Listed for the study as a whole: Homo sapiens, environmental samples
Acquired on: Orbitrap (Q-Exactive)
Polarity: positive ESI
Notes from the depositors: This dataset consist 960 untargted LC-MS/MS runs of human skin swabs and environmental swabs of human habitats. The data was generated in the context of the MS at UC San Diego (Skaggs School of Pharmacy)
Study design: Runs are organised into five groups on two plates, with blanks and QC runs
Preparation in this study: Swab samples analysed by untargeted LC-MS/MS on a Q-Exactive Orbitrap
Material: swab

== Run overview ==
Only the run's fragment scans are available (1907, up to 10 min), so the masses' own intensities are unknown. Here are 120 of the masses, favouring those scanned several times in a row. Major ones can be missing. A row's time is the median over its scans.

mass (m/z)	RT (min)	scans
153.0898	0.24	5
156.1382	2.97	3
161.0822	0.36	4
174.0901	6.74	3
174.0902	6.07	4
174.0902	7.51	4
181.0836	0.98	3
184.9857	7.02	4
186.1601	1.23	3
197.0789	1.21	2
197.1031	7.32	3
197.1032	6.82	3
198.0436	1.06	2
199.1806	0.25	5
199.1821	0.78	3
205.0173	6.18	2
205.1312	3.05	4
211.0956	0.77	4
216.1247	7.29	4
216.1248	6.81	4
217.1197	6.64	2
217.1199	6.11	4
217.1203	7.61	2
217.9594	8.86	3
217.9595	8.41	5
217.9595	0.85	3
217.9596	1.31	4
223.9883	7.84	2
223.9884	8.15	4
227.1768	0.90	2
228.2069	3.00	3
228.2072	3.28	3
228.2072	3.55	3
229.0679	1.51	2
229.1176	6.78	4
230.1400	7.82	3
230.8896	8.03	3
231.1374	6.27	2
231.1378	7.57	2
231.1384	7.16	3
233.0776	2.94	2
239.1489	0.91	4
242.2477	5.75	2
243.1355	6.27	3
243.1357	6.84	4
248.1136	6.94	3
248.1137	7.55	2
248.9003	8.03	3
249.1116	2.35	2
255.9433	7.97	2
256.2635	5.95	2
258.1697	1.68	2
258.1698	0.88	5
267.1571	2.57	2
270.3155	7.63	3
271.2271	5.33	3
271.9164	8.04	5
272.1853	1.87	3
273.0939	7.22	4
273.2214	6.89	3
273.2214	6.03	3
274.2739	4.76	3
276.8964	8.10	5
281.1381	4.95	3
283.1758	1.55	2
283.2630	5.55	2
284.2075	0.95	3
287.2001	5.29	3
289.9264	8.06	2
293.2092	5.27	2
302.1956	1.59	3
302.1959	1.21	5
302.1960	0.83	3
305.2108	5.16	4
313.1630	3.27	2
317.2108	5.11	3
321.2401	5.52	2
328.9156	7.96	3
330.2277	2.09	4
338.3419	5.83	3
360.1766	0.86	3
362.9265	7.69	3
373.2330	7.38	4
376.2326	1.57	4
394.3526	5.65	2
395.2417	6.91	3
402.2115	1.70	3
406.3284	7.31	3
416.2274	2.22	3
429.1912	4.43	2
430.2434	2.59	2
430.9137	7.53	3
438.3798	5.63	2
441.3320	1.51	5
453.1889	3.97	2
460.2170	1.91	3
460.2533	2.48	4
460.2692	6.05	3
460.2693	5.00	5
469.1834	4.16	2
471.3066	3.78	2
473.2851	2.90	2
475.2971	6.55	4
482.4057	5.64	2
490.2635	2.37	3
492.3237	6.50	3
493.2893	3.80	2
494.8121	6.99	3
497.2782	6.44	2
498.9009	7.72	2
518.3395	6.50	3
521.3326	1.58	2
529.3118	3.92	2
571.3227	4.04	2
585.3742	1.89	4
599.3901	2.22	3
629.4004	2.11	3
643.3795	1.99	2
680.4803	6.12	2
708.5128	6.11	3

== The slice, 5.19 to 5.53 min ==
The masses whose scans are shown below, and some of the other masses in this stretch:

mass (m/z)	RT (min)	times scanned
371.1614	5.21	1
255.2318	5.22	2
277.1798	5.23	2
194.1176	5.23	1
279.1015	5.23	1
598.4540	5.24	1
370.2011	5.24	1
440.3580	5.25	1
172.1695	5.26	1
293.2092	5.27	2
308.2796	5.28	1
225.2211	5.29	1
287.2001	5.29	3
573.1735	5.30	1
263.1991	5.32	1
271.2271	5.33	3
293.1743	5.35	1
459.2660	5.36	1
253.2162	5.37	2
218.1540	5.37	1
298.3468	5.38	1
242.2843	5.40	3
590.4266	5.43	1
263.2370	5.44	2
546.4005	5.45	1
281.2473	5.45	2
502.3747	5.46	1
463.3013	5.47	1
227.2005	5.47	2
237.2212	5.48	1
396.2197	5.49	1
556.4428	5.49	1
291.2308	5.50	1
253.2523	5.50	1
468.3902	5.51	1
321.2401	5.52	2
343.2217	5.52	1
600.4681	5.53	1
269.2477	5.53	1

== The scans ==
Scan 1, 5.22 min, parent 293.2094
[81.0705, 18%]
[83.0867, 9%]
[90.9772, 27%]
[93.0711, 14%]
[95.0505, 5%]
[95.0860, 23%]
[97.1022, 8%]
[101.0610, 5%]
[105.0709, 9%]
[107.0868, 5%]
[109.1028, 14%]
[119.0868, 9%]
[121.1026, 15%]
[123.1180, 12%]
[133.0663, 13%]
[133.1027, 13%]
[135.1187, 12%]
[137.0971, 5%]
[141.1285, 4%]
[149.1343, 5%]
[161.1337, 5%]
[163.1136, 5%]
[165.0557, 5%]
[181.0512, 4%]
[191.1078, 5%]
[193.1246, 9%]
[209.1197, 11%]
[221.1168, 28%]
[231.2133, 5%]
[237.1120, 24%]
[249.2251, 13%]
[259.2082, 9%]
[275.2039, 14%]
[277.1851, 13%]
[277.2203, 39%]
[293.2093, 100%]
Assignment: Tentative composition C16H30NaO3+. This ion alone may not settle the call.

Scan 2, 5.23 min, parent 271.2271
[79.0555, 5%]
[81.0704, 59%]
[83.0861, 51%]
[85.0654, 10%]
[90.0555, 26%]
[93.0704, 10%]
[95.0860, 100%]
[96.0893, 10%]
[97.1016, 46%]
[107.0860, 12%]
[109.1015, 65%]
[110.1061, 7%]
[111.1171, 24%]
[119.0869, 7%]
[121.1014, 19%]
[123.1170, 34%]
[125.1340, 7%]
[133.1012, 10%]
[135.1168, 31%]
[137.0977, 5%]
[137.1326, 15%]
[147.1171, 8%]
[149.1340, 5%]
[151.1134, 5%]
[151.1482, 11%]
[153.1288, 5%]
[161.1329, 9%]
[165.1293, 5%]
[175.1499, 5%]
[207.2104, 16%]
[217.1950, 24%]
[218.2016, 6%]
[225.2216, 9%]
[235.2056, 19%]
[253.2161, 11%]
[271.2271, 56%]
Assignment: Likely formula C16H30O3 ([M+H]+, ion C16H31O3+). (p = 0.88).
Peak assignments: 81.0704 = C6H9+; 83.0861 = C6H11+; 85.0654 = C5H9O+; 93.0704 = C7H9+; 95.0860 = C7H11+; 97.1016 = C7H13+; 107.0860 = C8H11+; 109.1015 = C8H13+; 111.1171 = C8H15+; 121.1014 = C9H13+; 123.1170 = C9H15+; 133.1012 = C10H13+; 135.1168 = C10H15+; 137.1326 = C10H17+; 147.1171 = C11H15+; 151.1482 = C11H19+; 207.2104 = C15H27+; 217.1950 = C16H25+; 225.2216 = C15H29O+; 235.2056 = C16H27O+; 253.2161 = C16H29O2+; 271.2271 = precursor

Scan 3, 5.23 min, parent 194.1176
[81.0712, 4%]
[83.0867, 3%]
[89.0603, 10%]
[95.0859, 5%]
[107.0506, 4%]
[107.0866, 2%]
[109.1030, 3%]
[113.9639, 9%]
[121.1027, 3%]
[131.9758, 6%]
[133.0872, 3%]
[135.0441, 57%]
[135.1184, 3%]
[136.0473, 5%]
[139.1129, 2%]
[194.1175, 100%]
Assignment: Ion formula C11H16NO2+; adduct and structure open. This scan alone may not settle the call. (p = 0.97).
Peak assignments: 83.0867 = C6H11+; 95.0859 = C7H11+; 107.0866 = C8H11+; 135.0441 = C8H7O2+; 194.1175 = precursor

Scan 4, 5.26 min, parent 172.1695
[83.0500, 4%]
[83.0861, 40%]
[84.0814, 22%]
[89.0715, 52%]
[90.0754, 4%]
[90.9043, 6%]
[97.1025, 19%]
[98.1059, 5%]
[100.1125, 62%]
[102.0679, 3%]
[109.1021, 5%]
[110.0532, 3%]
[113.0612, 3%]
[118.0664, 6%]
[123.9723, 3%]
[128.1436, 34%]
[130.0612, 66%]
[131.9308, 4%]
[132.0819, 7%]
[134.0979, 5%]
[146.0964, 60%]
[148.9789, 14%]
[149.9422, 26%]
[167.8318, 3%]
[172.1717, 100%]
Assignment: By mass alone: 128.1436 C8H18N+, 100.1125 C6H14N+, 84.0814 C5H10N+, 83.0861 C6H11+. Often a marker: 84.0814 (lysine or pipecolate immonium); isomers are possible. No confident formula. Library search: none.

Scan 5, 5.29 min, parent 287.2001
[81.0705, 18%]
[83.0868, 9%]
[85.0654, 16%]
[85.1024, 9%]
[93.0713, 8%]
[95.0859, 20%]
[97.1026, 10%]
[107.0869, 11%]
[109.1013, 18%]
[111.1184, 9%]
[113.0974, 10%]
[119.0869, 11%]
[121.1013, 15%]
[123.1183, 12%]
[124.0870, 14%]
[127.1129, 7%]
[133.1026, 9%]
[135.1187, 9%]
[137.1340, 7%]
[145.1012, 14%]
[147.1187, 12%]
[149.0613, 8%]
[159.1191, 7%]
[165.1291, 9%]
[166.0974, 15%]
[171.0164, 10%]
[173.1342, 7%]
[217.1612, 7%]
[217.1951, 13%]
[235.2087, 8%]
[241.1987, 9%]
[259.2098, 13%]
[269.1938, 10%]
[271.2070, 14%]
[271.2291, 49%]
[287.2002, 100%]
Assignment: Tentative composition C19H27O2+. This scan alone may not settle the call.

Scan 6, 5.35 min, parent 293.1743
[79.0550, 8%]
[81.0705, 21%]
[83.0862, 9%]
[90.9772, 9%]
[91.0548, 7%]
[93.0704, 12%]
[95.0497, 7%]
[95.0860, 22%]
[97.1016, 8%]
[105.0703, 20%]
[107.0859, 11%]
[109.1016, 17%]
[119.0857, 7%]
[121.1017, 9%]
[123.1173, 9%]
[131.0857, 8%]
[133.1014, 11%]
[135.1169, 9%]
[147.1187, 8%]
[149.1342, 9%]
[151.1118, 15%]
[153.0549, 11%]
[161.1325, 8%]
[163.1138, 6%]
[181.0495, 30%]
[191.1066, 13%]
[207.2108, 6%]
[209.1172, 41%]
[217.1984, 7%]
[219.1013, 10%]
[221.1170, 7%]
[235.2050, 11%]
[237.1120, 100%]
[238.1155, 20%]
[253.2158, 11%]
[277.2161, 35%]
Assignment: Mass differences fit C4H8 to 237.1120. By mass alone: 161.1325 C12H17+, 153.0549 C8H9O3+, 151.1118 C10H15O+, 135.1169 C10H15+, 133.1014 C10H13+, 131.0857 C10H11+, 123.1173 C9H15+, 121.1017 C9H13+, 119.0857 C9H11+, 109.1016 C8H13+, 107.0859 C8H11+, 105.0703 C8H9+, 97.1016 C7H13+, 95.0860 C7H11+, 95.0497 C6H7O+, 93.0704 C7H9+, 91.0548 C7H7+, 83.0862 C6H11+, 81.0705 C6H9+, 79.0550 C6H7+. No confident formula. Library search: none.

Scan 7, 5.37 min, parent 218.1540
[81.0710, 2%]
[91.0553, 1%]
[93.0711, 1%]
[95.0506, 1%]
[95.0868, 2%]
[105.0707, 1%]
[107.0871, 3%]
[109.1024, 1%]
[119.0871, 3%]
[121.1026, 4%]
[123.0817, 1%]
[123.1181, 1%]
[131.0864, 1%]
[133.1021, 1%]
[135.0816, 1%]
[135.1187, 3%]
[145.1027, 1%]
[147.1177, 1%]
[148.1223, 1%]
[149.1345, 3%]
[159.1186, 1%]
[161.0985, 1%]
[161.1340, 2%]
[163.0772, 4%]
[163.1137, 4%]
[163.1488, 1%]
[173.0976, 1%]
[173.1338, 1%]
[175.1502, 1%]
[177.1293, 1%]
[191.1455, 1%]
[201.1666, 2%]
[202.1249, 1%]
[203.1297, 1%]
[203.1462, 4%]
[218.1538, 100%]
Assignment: Tentative composition C14H20NO+.

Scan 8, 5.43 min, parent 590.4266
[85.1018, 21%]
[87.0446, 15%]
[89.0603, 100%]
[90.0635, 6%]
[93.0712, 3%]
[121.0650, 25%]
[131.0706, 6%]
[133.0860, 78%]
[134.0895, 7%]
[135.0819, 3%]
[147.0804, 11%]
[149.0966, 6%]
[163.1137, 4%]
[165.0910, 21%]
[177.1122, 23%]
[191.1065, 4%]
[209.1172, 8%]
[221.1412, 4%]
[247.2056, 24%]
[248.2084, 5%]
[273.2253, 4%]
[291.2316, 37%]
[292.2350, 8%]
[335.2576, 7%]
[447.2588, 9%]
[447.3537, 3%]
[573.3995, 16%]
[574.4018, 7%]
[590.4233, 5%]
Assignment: [M+NH4]+ of C31H56O9; a weak lead is CCCCCCCCCc1ccc(OCCOCCOCCOCCOCCOCCOCCOCCO)cc1 or something close to it. (p = 0.52). Likely class: Phenol ethers.
Possible structures for C31H56O9 [M+NH4]+ (probability): CCCCCCCCCc1ccc(OCCOCCOCCOCCOCCOCCOCCOCCO)cc1 (0.30); CCCCCCC(C)(C)c1ccc(OCCOCCOCCOCCOCCOCCOCCOCCO)cc1 (0.20); not listed (0.50)
Peak assignments: 85.1018 = C6H13+; 87.0446 = C4H7O2+; 121.0650 = C8H9O+; 131.0706 = C6H11O3+; 147.0804 = C10H11O+; 149.0966 = C10H13O+; 165.0910 = C10H13O2+; 209.1172 = C12H17O3+; 247.2056 = C17H27O+; 291.2316 = C19H31O2+; 447.2588 = C22H39O9+; 573.3995 = C31H57O9+; 590.4233 = precursor

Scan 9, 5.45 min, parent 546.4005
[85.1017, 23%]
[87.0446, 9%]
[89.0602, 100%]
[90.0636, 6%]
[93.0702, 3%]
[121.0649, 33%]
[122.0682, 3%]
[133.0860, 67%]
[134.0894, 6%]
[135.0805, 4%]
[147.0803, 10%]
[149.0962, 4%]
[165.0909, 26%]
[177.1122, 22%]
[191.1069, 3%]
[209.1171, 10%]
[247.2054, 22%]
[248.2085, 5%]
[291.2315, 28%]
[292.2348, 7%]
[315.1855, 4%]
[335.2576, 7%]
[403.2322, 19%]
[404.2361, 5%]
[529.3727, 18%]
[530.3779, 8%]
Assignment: [M+NH4]+ of C29H52O8; a weak lead is CCCCCCCCCc1ccc(OCCOCCOCCOCCOCCOCCOCCO)cc1 or something close to it. (p = 0.52). Likely class: Benzene and substituted derivatives.
Possible structures for C29H52O8 [M+NH4]+ (probability): CCCCCCCCCc1ccc(OCCOCCOCCOCCOCCOCCOCCO)cc1 (0.22); CCCCCCC(C)(C)c1ccc(OCCOCCOCCOCCOCCOCCOCCO)cc1 (0.18); not listed (0.60)
Peak assignments: 85.1017 = C6H13+; 87.0446 = C4H7O2+; 121.0649 = C8H9O+; 147.0803 = C10H11O+; 165.0909 = C10H13O2+; 209.1171 = C12H17O3+; 247.2054 = C17H27O+; 291.2315 = C19H31O2+; 403.2322 = C20H35O8+; 529.3727 = C29H53O8+

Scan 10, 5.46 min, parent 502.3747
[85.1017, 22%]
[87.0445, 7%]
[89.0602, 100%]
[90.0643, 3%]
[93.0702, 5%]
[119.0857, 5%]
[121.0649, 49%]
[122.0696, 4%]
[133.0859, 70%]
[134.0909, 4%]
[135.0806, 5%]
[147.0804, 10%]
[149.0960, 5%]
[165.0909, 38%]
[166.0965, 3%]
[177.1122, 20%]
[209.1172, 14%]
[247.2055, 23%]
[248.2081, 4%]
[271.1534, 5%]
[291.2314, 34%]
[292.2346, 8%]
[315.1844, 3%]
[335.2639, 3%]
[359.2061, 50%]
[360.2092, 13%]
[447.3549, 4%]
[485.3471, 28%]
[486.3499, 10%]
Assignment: Likely formula C27H48O7 ([M+NH4]+, ion C27H52NO7+). (p = 0.99). Likely class: Benzene and substituted derivatives.
Possible structures for C27H48O7 [M+NH4]+ (probability): CCCCCCC(C)(C)c1ccc(OCCOCCOCCOCCOCCOCCO)cc1 (0.21); CCCCCCCCCc1ccc(OCCOCCOCCOCCOCCOCCO)cc1 (0.14); not listed (0.65)
Peak assignments: 85.1017 = C6H13+; 87.0445 = C4H7O2+; 93.0702 = C7H9+; 119.0857 = C9H11+; 121.0649 = C8H9O+; 135.0806 = C9H11O+; 147.0804 = C10H11O+; 149.0960 = C10H13O+; 165.0909 = C10H13O2+; 209.1172 = C12H17O3+; 247.2055 = C17H27O+; 359.2061 = C18H31O7+; 485.3471 = C27H49O7+

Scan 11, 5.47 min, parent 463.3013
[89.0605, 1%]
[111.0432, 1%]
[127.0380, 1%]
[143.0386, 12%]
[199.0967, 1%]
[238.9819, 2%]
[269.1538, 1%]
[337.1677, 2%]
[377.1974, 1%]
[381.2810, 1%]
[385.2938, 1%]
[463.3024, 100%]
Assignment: Tentative composition C25H44NaO6+. This ion alone may not settle the call.

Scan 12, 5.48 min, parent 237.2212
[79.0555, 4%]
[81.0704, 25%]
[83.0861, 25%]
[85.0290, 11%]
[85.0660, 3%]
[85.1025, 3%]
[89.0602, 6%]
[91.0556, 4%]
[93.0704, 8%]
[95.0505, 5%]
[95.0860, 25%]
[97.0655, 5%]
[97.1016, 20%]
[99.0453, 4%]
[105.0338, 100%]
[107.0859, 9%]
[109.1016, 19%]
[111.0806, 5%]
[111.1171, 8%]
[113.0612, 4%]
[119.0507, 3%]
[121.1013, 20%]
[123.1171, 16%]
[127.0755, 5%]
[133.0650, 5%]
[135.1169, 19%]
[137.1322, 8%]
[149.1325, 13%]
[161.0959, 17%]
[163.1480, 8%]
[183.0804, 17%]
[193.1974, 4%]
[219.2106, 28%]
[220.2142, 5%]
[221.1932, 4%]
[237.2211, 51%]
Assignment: Ion formula C16H29O+; adduct and structure open. (p = 1.00).
Peak assignments: 81.0704 = C6H9+; 83.0861 = C6H11+; 93.0704 = C7H9+; 95.0860 = C7H11+; 97.0655 = C6H9O+; 97.1016 = C7H13+; 107.0859 = C8H11+; 109.1016 = C8H13+; 111.0806 = C7H11O+; 111.1171 = C8H15+; 121.1013 = C9H13+; 123.1171 = C9H15+; 135.1169 = C10H15+; 137.1322 = C10H17+; 149.1325 = C11H17+; 163.1480 = C12H19+; 219.2106 = C16H27+; 237.2211 = precursor

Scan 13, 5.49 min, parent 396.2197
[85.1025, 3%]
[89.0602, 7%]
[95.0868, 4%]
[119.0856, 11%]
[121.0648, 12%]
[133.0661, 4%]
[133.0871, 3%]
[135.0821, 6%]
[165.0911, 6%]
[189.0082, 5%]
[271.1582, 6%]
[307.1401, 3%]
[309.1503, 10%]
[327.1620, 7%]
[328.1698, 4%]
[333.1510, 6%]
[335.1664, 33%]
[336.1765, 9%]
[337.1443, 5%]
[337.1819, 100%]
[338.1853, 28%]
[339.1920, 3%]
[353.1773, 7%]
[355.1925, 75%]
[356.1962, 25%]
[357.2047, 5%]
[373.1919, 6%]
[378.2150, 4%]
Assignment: By mass alone: 121.0648 C8H9O+, 119.0856 C9H11+, 89.0602 C4H9O2+. No confident formula. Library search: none.

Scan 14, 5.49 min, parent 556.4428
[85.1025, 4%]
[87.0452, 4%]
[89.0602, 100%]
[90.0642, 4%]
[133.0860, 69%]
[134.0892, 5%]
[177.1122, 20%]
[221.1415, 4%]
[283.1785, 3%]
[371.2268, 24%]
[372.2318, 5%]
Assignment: [M+NH4]+ of C28H58O9; probably Octaethylene glycol monododecyl ether, CCCCCCCCCCCCOCCOCCOCCOCCOCCOCCOCCOCCO or a near isomer. (p = 0.73). Likely class: Organooxygen compounds.
Peak assignments: 89.0602 = C4H9O2+; 133.0860 = C6H13O3+; 177.1122 = C8H17O4+

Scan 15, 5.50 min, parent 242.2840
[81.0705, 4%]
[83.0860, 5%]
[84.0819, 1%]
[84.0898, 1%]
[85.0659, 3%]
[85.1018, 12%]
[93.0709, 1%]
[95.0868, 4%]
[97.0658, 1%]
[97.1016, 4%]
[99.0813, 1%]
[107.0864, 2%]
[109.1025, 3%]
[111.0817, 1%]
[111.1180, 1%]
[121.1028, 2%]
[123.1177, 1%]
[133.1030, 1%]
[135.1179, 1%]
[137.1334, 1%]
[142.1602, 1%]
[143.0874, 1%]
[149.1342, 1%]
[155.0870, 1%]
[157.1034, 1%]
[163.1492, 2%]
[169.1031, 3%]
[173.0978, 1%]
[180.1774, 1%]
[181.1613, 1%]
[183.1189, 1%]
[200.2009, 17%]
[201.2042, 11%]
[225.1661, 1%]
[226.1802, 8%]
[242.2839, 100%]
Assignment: Ion formula C16H36N+; adduct and structure open. This scan alone may not settle the call.

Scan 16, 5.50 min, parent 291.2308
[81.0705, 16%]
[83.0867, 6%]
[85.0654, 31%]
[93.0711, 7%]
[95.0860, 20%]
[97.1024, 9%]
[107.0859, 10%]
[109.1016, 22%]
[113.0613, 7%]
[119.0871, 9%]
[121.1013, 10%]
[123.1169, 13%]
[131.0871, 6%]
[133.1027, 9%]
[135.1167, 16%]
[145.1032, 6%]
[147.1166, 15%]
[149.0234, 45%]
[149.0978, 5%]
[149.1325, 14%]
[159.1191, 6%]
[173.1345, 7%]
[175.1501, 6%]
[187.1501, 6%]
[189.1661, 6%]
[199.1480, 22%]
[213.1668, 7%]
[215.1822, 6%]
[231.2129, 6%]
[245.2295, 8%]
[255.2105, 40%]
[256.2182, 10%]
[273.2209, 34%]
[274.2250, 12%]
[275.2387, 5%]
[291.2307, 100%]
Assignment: Mass differences fit H2O to 273.2209, 2 H2O to 255.2105. By mass alone: 149.1325 C11H17+, 135.1167 C10H15+, 123.1169 C9H15+, 121.1013 C9H13+, 109.1016 C8H13+, 107.0859 C8H11+, 95.0860 C7H11+, 85.0654 C5H9O+, 81.0705 C6H9+. No confident formula. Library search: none.

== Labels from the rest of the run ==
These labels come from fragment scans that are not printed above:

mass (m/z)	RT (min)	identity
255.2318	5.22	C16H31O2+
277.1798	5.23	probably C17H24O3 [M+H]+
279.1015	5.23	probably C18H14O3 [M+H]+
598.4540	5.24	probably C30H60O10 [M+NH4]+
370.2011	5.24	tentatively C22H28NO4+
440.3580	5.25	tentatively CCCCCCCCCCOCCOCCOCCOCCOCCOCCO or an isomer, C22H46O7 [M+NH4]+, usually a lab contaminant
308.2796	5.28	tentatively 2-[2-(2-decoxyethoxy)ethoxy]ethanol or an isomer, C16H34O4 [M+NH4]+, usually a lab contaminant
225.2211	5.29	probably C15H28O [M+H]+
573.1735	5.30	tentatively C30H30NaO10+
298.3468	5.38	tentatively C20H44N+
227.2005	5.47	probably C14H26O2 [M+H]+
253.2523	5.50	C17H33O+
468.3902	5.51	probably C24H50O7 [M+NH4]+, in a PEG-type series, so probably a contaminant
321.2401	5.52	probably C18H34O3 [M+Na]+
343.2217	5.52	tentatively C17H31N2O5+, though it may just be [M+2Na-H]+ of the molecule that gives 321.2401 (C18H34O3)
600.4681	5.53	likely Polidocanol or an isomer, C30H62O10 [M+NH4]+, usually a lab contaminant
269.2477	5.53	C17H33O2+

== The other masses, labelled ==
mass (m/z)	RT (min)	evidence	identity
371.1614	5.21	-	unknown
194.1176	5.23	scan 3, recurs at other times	probably C11H16NO2+ (perhaps background, or a peak's tail)
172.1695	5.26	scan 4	unknown
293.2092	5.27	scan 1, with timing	probably [M+Na]+ of the molecule that gives 271.2271 (C16H30O3)
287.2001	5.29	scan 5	tentatively C19H27O2+
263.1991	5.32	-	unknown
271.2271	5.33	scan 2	probably C16H30O3 [M+H]+
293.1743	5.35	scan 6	unknown
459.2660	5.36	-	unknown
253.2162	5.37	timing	probably [M+H-H2O]+ of the molecule that gives 271.2271 (C16H30O3)
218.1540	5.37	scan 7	tentatively C14H20NO+
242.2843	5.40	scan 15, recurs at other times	probably C16H36N+ (perhaps background, or a peak's tail)
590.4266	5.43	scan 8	tentatively CCCCCCCCCc1ccc(OCCOCCOCCOCCOCCOCCOCCOCCO)cc1 or an isomer, C31H56O9 [M+NH4]+, usually a lab contaminant
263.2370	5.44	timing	probably [M+H-2H2O]+ of the molecule that gives 321.2401 (C18H34O3)
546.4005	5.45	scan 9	tentatively CCCCCCCCCc1ccc(OCCOCCOCCOCCOCCOCCOCCO)cc1 or an isomer, C29H52O8 [M+NH4]+, usually a lab contaminant
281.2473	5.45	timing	probably [M+H-H2O]+ of the molecule that gives 321.2401 (C18H34O3)
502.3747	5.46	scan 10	probably C27H48O7 [M+NH4]+, in a PEG-type series, so probably a contaminant
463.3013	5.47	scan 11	tentatively C25H44NaO6+
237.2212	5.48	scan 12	C16H29O+
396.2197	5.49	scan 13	unknown
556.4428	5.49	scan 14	likely Octaethylene glycol monododecyl ether or an isomer, C28H58O9 [M+NH4]+, usually a lab contaminant
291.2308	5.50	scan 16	unknown

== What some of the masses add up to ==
- At 5.33 min, 3 masses probably come from one molecule, C16H30O3: 271.2271 [M+H]+, 293.2092 [M+Na]+ and 253.2162 [M+H-H2O]+.
- At 5.52 min, 3 masses probably come from one molecule, C18H34O3: 321.2401 [M+Na]+, 281.2473 [M+H-H2O]+ and 263.2370 [M+H-2H2O]+.